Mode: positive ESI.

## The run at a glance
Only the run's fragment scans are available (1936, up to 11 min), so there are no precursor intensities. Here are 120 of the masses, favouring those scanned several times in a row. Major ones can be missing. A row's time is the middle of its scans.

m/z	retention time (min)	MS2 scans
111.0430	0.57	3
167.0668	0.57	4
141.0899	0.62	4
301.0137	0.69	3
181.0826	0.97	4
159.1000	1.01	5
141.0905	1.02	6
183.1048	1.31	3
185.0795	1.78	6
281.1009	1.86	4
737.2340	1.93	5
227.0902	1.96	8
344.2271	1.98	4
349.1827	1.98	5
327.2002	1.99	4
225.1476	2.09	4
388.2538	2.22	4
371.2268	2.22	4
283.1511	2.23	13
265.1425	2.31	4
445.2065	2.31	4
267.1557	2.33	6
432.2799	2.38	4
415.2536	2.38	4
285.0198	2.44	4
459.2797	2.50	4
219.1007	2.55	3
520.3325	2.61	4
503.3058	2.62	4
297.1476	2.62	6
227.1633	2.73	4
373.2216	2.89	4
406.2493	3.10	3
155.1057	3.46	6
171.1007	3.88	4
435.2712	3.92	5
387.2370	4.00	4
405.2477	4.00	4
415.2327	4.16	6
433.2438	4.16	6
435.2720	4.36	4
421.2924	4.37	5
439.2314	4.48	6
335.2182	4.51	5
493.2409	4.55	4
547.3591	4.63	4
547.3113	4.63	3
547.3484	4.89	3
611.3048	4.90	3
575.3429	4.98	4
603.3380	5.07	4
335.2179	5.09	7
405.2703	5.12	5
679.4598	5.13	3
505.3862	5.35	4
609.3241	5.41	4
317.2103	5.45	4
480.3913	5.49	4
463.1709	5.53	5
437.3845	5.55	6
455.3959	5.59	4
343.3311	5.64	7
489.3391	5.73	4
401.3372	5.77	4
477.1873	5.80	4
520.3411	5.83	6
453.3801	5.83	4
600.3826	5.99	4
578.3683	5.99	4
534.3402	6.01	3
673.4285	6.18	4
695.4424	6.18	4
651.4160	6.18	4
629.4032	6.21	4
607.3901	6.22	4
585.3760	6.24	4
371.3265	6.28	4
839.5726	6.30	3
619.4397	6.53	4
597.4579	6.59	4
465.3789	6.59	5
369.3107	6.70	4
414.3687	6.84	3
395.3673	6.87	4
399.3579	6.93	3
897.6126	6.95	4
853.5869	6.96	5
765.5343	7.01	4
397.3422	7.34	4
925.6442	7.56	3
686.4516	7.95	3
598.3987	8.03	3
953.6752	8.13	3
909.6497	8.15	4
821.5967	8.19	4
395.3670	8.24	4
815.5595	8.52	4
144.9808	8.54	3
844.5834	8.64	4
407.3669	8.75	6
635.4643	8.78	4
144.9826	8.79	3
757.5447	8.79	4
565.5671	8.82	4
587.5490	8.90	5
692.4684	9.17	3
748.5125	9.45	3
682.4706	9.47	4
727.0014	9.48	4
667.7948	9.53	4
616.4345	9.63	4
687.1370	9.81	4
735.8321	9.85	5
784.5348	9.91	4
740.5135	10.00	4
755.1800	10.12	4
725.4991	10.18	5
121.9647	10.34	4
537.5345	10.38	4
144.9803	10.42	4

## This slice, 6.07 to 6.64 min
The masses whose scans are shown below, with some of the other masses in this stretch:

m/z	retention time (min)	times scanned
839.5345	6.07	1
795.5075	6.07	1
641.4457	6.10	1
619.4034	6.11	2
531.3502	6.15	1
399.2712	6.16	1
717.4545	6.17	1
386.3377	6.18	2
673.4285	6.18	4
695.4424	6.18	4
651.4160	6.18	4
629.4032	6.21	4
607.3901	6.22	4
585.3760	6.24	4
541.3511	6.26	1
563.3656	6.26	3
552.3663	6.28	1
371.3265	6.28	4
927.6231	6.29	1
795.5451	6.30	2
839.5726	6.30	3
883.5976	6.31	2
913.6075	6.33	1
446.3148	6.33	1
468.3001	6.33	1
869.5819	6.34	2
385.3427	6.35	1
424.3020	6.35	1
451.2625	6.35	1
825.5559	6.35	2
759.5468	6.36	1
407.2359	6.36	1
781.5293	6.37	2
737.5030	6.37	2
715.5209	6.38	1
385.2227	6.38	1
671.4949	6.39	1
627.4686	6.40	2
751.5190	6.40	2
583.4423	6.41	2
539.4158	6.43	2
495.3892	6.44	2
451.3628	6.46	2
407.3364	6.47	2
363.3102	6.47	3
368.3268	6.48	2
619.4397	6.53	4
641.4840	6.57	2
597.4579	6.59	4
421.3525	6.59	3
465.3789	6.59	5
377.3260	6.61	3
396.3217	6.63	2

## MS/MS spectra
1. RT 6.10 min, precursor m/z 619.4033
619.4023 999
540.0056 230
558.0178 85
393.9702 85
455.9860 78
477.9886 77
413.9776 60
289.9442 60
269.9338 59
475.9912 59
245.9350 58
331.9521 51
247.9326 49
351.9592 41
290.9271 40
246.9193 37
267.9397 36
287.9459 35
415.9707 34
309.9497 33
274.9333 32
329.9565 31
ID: Ion formula probably C30H60NaO11+. A better scan would help confirm this.

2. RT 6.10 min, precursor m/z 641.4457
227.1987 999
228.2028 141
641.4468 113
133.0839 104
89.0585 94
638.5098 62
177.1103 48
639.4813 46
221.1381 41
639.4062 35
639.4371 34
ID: Ion formula probably C32H65O12+. Another ion of the same compound would help confirm this.

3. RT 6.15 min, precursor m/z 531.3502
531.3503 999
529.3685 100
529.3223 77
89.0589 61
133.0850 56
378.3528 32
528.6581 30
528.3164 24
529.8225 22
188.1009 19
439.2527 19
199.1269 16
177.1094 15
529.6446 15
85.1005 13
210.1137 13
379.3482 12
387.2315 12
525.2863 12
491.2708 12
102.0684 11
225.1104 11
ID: The ion is C26H52NaO9+. Another ion of the same compound would help confirm this.

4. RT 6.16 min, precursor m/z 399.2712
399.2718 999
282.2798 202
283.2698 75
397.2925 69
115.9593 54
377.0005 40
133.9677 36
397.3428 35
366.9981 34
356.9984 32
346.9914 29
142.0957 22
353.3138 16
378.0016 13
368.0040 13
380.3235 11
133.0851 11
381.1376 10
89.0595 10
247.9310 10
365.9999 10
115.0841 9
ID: Low-mass fragments fit 133.0851 C6H13O3+, 89.0595 C4H9O2+.

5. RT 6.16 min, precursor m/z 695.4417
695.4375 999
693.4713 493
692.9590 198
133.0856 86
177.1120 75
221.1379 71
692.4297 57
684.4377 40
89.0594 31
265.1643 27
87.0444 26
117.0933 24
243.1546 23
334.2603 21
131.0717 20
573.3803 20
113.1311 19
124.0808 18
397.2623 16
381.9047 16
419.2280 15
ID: Low-mass fragments fit 133.0856 C6H13O3+, 89.0594 C4H9O2+. Often a marker: 133.0856 (polyethylene glycol unit); isomers are possible.

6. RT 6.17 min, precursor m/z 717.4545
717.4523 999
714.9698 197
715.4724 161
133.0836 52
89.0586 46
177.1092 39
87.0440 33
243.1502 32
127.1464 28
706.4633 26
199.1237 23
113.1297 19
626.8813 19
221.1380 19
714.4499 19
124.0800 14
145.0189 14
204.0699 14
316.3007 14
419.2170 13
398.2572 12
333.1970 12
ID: Low-mass fragments fit 89.0586 C4H9O2+, 87.0440 C4H7O2+. Often a marker: 89.0586 (polyethylene glycol unit); isomers are possible.

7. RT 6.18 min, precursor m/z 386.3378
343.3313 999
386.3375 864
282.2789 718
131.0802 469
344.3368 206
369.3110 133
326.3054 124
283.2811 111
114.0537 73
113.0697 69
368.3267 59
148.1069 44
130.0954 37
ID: Ion C21H44N3O3+, likely [M+H]+ of C21H43N3O3; structure open.
Structure candidates for C21H43N3O3 [M+H]+, most likely first: 0.21 CCCCCCCCCCCCCCCC(=O)NCCN(CCO)C(N)=O (in silico) | 0.79 none of these

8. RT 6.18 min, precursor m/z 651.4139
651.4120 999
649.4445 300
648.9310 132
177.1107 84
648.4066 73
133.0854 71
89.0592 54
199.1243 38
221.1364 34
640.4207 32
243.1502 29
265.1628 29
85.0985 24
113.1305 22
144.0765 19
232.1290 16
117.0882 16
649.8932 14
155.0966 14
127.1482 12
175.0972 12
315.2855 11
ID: Low-mass fragments fit 133.0854 C6H13O3+, 89.0592 C4H9O2+. Often a marker: 133.0854 (polyethylene glycol unit), 89.0592 (polyethylene glycol unit); isomers are possible.

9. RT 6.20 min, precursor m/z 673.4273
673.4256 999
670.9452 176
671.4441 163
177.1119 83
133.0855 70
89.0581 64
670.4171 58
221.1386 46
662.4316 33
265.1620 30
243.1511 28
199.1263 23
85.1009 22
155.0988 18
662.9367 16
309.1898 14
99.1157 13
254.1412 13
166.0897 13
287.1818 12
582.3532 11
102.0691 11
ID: Low-mass fragments fit 133.0855 C6H13O3+, 99.1157 C7H15+, 85.1009 C6H13+. Often a marker: 133.0855 (polyethylene glycol unit); isomers are possible.

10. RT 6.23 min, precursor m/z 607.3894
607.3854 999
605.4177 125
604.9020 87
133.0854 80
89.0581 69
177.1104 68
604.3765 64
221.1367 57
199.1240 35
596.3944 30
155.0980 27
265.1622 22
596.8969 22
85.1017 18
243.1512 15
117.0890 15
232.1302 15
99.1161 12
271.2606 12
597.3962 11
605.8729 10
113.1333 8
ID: Low-mass fragments fit 133.0854 C6H13O3+, 99.1161 C7H15+. Often a marker: 133.0854 (polyethylene glycol unit); isomers are possible.

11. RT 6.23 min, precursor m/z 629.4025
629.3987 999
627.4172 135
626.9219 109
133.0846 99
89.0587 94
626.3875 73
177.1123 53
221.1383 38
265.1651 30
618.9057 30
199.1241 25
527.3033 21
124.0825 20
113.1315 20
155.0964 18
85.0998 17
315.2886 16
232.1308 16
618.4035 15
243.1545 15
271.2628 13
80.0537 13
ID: Low-mass fragments fit 113.1315 C8H17+, 89.0587 C4H9O2+. Often a marker: 89.0587 (polyethylene glycol unit); isomers are possible.

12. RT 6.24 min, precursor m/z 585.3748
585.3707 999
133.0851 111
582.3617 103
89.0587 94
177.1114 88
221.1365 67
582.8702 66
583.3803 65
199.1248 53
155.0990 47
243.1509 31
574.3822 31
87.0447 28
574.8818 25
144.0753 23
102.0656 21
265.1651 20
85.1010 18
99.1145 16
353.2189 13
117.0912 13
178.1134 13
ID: Ion formula probably C33H54NaO7+. A better scan would help confirm this.

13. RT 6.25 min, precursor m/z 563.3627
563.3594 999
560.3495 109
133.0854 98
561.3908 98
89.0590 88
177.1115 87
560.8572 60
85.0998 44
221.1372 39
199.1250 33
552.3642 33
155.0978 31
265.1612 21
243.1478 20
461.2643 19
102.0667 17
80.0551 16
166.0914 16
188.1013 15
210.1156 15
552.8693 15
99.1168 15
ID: Low-mass fragments fit 133.0854 C6H13O3+, 99.1168 C7H15+, 89.0590 C4H9O2+. Often a marker: 133.0854 (polyethylene glycol unit), 89.0590 (polyethylene glycol unit); isomers are possible.

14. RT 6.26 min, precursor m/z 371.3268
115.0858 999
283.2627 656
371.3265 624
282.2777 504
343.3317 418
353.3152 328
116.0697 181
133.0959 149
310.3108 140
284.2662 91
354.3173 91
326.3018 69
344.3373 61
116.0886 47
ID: Assigned product ions: 283.2627 C18H35O2+, 115.0858 C5H11N2O+. The ion is C21H43N2O3+.

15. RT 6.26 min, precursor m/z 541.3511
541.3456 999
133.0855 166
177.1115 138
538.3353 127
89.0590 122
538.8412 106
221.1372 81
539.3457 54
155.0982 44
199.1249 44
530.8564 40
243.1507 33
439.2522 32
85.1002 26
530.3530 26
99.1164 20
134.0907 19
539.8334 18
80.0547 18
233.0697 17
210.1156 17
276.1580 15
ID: Low-mass fragments fit 133.0855 C6H13O3+, 99.1164 C7H15+, 89.0590 C4H9O2+, 85.1002 C6H13+. Often a marker: 133.0855 (polyethylene glycol unit), 89.0590 (polyethylene glycol unit); isomers are possible.

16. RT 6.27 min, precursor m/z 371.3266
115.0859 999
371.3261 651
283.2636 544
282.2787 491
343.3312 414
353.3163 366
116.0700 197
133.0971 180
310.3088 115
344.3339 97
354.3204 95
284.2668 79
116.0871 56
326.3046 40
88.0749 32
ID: The ion is C21H43N2O3+.

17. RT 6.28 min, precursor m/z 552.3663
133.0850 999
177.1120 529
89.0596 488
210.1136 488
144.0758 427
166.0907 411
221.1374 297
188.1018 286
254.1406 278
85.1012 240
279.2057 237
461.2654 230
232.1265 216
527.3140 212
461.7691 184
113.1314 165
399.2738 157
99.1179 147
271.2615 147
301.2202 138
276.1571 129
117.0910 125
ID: Low-mass fragments fit 144.0758 C5H10N3O2+, 133.0850 C6H13O3+, 113.1314 C8H17+, 89.0596 C4H9O2+, 85.1012 C6H13+. Often a marker: 133.0850 (polyethylene glycol unit), 89.0596 (polyethylene glycol unit); isomers are possible.

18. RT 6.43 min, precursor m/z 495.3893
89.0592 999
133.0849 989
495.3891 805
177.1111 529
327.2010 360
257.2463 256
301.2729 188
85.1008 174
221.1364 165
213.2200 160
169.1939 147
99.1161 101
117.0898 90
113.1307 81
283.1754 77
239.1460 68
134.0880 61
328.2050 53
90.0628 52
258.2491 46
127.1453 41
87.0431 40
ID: Fragments: 327.2010 C14H31O8+, 257.2463 C16H33O2+, 177.1111 C8H17O4+, 133.0849 C6H13O3+, 89.0592 C4H9O2+, 85.1008 C6H13+. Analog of Laureth-5 (CCCCCCCCCCCCOCCOCCOCCOCCOCCO); mass difference +88.0524, +C4H8O2. (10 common, 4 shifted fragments) So [M+H]+ of C26H54O8. Treat the relationship as a lead only.

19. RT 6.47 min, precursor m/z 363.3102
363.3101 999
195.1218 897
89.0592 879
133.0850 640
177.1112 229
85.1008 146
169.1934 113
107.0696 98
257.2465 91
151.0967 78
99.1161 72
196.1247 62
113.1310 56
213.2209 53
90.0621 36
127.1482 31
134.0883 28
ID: Formula C20H42O5, ion [M+H]+. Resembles 3,6,9,12-Tetraoxatetracosan-1-ol (CCCCCCCCCCCCOCCOCCOCCOCCO) but not peak for peak; possibly an isomer. The spectrum does not place double bonds or branches.

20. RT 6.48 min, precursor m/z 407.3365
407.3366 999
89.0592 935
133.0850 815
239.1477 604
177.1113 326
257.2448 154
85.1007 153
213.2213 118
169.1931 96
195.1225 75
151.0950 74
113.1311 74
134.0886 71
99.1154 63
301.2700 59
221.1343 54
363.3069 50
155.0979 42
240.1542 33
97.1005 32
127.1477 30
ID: Fragments: 239.1477 C10H23O6+, 195.1225 C8H19O5+, 85.1007 C6H13+. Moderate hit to Laureth-5, CCCCCCCCCCCCOCCOCCOCCOCCOCCO; C22H46O6 as [M+H]+. The formula is firmer than the structure. Chain isomers are possible.

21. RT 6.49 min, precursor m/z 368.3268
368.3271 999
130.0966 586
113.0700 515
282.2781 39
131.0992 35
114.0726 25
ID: Peaks explained: 282.2781 C18H36NO+, 130.0966 C5H12N3O+, 113.0700 C5H9N2O+. Ion C21H42N3O2+, likely [M+H]+ of C21H41N3O2; structure open.
Structure candidates for C21H41N3O2 [M+H]+, most likely first: 0.24 CCCCCCCCCCCCCCCC(=O)NCCN1CCNC1=O (in silico) | 0.76 none of these

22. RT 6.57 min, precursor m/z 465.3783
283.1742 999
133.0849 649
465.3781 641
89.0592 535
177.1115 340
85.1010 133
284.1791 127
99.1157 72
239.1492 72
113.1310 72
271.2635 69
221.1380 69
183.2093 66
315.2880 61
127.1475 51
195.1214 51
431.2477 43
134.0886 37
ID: Ion C25H53O7+, likely [M+H]+ of C25H52O7; structure open.
Structure candidates for C25H52O7 [M+H]+, most likely first: 0.34 CCCCCCCCCCCCCOCCOCCOCCOCCOCCOCCO | 0.13 CC(C)CCCCCCCCCCOCCOCCOCCOCCOCCOCCO | 0.53 none of these

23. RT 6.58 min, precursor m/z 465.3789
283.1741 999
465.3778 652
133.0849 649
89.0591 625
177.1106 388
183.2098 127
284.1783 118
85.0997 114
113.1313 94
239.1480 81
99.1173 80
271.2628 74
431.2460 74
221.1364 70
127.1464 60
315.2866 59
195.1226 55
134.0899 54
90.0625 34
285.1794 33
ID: Ion C25H53O7+, likely [M+H]+ of C25H52O7; structure open.
Structure candidates for C25H52O7 [M+H]+, most likely first: 0.34 CCCCCCCCCCCCCOCCOCCOCCOCCOCCOCCO | 0.13 CC(C)CCCCCCCCCCOCCOCCOCCOCCOCCOCCO | 0.53 none of these

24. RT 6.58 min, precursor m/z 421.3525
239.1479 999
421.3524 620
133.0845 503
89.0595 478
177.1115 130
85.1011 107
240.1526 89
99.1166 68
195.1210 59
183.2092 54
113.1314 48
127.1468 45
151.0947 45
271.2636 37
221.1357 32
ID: Peaks explained: 239.1479 C10H23O6+, 195.1210 C8H19O5+, 99.1166 C7H15+, 85.1011 C6H13+. Ion C23H49O6+, likely [M+H]+ of C23H48O6; structure open. Likely class: Organooxygen compounds.
Structure candidates for C23H48O6 [M+H]+, most likely first: 0.46 2-[2-[2-[2-(2-tridecoxyethoxy)ethoxy]ethoxy]ethoxy]ethanol, CCCCCCCCCCCCCOCCOCCOCCOCCOCCO | 0.04 CC(C)CC(C)CC(C)CC(C)COCCOCCOCCOCCOCCO | 0.03 CC(C)CC(C)CCCC(C)CCOCCOCCOCCOCCOCCO | 0.47 none of these

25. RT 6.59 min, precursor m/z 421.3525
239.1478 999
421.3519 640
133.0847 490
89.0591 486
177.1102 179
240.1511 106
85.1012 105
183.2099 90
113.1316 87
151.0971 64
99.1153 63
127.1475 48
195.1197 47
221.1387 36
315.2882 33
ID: Fragments: 239.1478 C10H23O6+, 183.2099 C13H27+, 127.1475 C9H19+, 113.1316 C8H17+, 99.1153 C7H15+, 85.1012 C6H13+. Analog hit: Laureth-5 | CCCCCCCCCCCCOCCOCCOCCOCCOCCO | [M+H]+ | delta +14.0157 | +CH2. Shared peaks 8, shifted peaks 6. Formula C23H48O6, [M+H]+. Suggests one more CH2 (methylated form or homolog). Treat the relationship as a lead only.

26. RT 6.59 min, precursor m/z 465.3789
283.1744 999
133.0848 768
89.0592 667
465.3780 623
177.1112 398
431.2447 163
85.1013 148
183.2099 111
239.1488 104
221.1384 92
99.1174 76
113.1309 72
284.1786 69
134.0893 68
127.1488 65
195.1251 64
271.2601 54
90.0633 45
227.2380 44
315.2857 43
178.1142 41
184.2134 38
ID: Ion C25H53O7+, likely [M+H]+ of C25H52O7; structure open.
Structure candidates for C25H52O7 [M+H]+, most likely first: 0.34 CCCCCCCCCCCCCOCCOCCOCCOCCOCCOCCO | 0.13 CC(C)CCCCCCCCCCOCCOCCOCCOCCOCCOCCO | 0.53 none of these

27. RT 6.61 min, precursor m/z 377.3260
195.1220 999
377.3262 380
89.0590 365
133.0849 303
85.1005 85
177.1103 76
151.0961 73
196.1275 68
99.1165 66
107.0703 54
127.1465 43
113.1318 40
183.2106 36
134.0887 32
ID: Ion C21H45O5+, likely [M+H]+ of C21H44O5; structure open.
Structure candidates for C21H44O5 [M+H]+, most likely first: 0.43 2-[2-[2-(2-tridecoxyethoxy)ethoxy]ethoxy]ethanol, CCCCCCCCCCCCCOCCOCCOCCOCCO | 0.05 2-[2-[2-[2-(11-methyldodecoxy)ethoxy]ethoxy]ethoxy]ethanol, CC(C)CCCCCCCCCCOCCOCCOCCOCCO | 0.52 none of these

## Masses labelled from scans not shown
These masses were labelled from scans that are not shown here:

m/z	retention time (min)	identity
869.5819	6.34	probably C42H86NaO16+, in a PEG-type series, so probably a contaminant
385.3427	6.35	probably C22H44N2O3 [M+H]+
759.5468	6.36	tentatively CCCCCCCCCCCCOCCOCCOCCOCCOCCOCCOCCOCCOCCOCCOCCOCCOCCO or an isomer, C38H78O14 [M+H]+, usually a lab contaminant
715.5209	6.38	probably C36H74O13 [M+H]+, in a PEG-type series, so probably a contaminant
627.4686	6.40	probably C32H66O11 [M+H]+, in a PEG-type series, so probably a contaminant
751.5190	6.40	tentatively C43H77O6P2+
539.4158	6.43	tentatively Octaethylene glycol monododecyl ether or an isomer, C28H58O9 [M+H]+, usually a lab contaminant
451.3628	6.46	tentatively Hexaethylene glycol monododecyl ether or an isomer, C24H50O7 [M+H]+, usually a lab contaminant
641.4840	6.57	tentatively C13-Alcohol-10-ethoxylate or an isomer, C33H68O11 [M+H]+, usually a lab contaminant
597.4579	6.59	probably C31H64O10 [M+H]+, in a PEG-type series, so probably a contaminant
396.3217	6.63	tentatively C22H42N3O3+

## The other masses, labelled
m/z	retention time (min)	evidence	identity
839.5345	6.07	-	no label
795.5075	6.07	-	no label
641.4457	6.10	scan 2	tentatively C32H65O12+
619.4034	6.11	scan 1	tentatively C30H60NaO11+
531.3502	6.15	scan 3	probably C26H52NaO9+
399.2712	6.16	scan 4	no label
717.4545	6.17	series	probably a PEG-type polymer or detergent, one of a series with steps of C2H4O
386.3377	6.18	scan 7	probably C21H43N3O3 [M+H]+
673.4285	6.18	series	probably a PEG-type polymer or detergent, one of a series with steps of C2H4O
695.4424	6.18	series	probably a PEG-type polymer or detergent, one of a series with steps of C2H4O
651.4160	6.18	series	probably a PEG-type polymer or detergent, one of a series with steps of C2H4O
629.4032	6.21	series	probably a PEG-type polymer or detergent, one of a series with steps of C2H4O
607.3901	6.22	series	probably a PEG-type polymer or detergent, one of a series with steps of C2H4O
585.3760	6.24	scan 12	tentatively C33H54NaO7+, in a PEG-type series, so probably a contaminant
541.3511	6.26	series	probably a PEG-type polymer or detergent, one of a series with steps of C2H4O
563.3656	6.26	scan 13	no label
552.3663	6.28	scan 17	no label
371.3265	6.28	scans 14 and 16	C21H43N2O3+
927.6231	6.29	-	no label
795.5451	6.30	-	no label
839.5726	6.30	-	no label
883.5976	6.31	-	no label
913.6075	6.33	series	probably a PEG-type polymer or detergent, one of a series with steps of C2H4O
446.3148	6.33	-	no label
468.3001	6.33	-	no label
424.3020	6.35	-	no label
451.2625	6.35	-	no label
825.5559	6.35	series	probably a PEG-type polymer or detergent, one of a series with steps of C2H4O
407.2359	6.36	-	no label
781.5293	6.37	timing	probably [M+Na]+ of the molecule that gives 759.5468 (C38H78O14), usually a lab contaminant
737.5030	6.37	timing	probably [M+Na]+ of the molecule that gives 715.5209 (C36H74O13), in a PEG-type series, so probably a contaminant
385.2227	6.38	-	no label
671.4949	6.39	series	probably a PEG-type polymer or detergent, one of a series with steps of C2H4O
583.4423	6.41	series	probably a PEG-type polymer or detergent, one of a series with steps of C2H4O
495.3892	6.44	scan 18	probably C26H54O8 [M+H]+, in a PEG-type series, so probably a contaminant
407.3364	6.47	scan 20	tentatively Laureth-5 or an isomer, C22H46O6 [M+H]+, usually a lab contaminant
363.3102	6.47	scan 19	tentatively 3,6,9,12-Tetraoxatetracosan-1-ol or an isomer, C20H42O5 [M+H]+, usually a lab contaminant
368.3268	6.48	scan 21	probably C21H41N3O2 [M+H]+
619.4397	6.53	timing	probably [M+Na]+ of the molecule that gives 597.4579 (C31H64O10), in a PEG-type series, so probably a contaminant
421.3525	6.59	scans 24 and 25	probably C23H48O6 [M+H]+, in a PEG-type series, so probably a contaminant
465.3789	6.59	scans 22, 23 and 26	probably C25H52O7 [M+H]+, in a PEG-type series, so probably a contaminant
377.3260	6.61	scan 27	probably C21H44O5 [M+H]+, in a PEG-type series, so probably a contaminant

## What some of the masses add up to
- At 6.36 min, 2 masses probably come from one molecule, tentatively CCCCCCCCCCCCOCCOCCOCCOCCOCCOCCOCCOCCOCCOCCOCCOCCOCCO or an isomer (C38H78O14), usually a lab contaminant: 759.5468 [M+H]+ and 781.5293 [M+Na]+.
- At 6.38 min, 2 masses probably come from one molecule, C36H74O13, in a PEG-type series, so probably a contaminant: 715.5209 [M+H]+ and 737.5030 [M+Na]+.
- At 6.59 min, 2 masses probably come from one molecule, C31H64O10, in a PEG-type series, so probably a contaminant: 597.4579 [M+H]+ and 619.4397 [M+Na]+.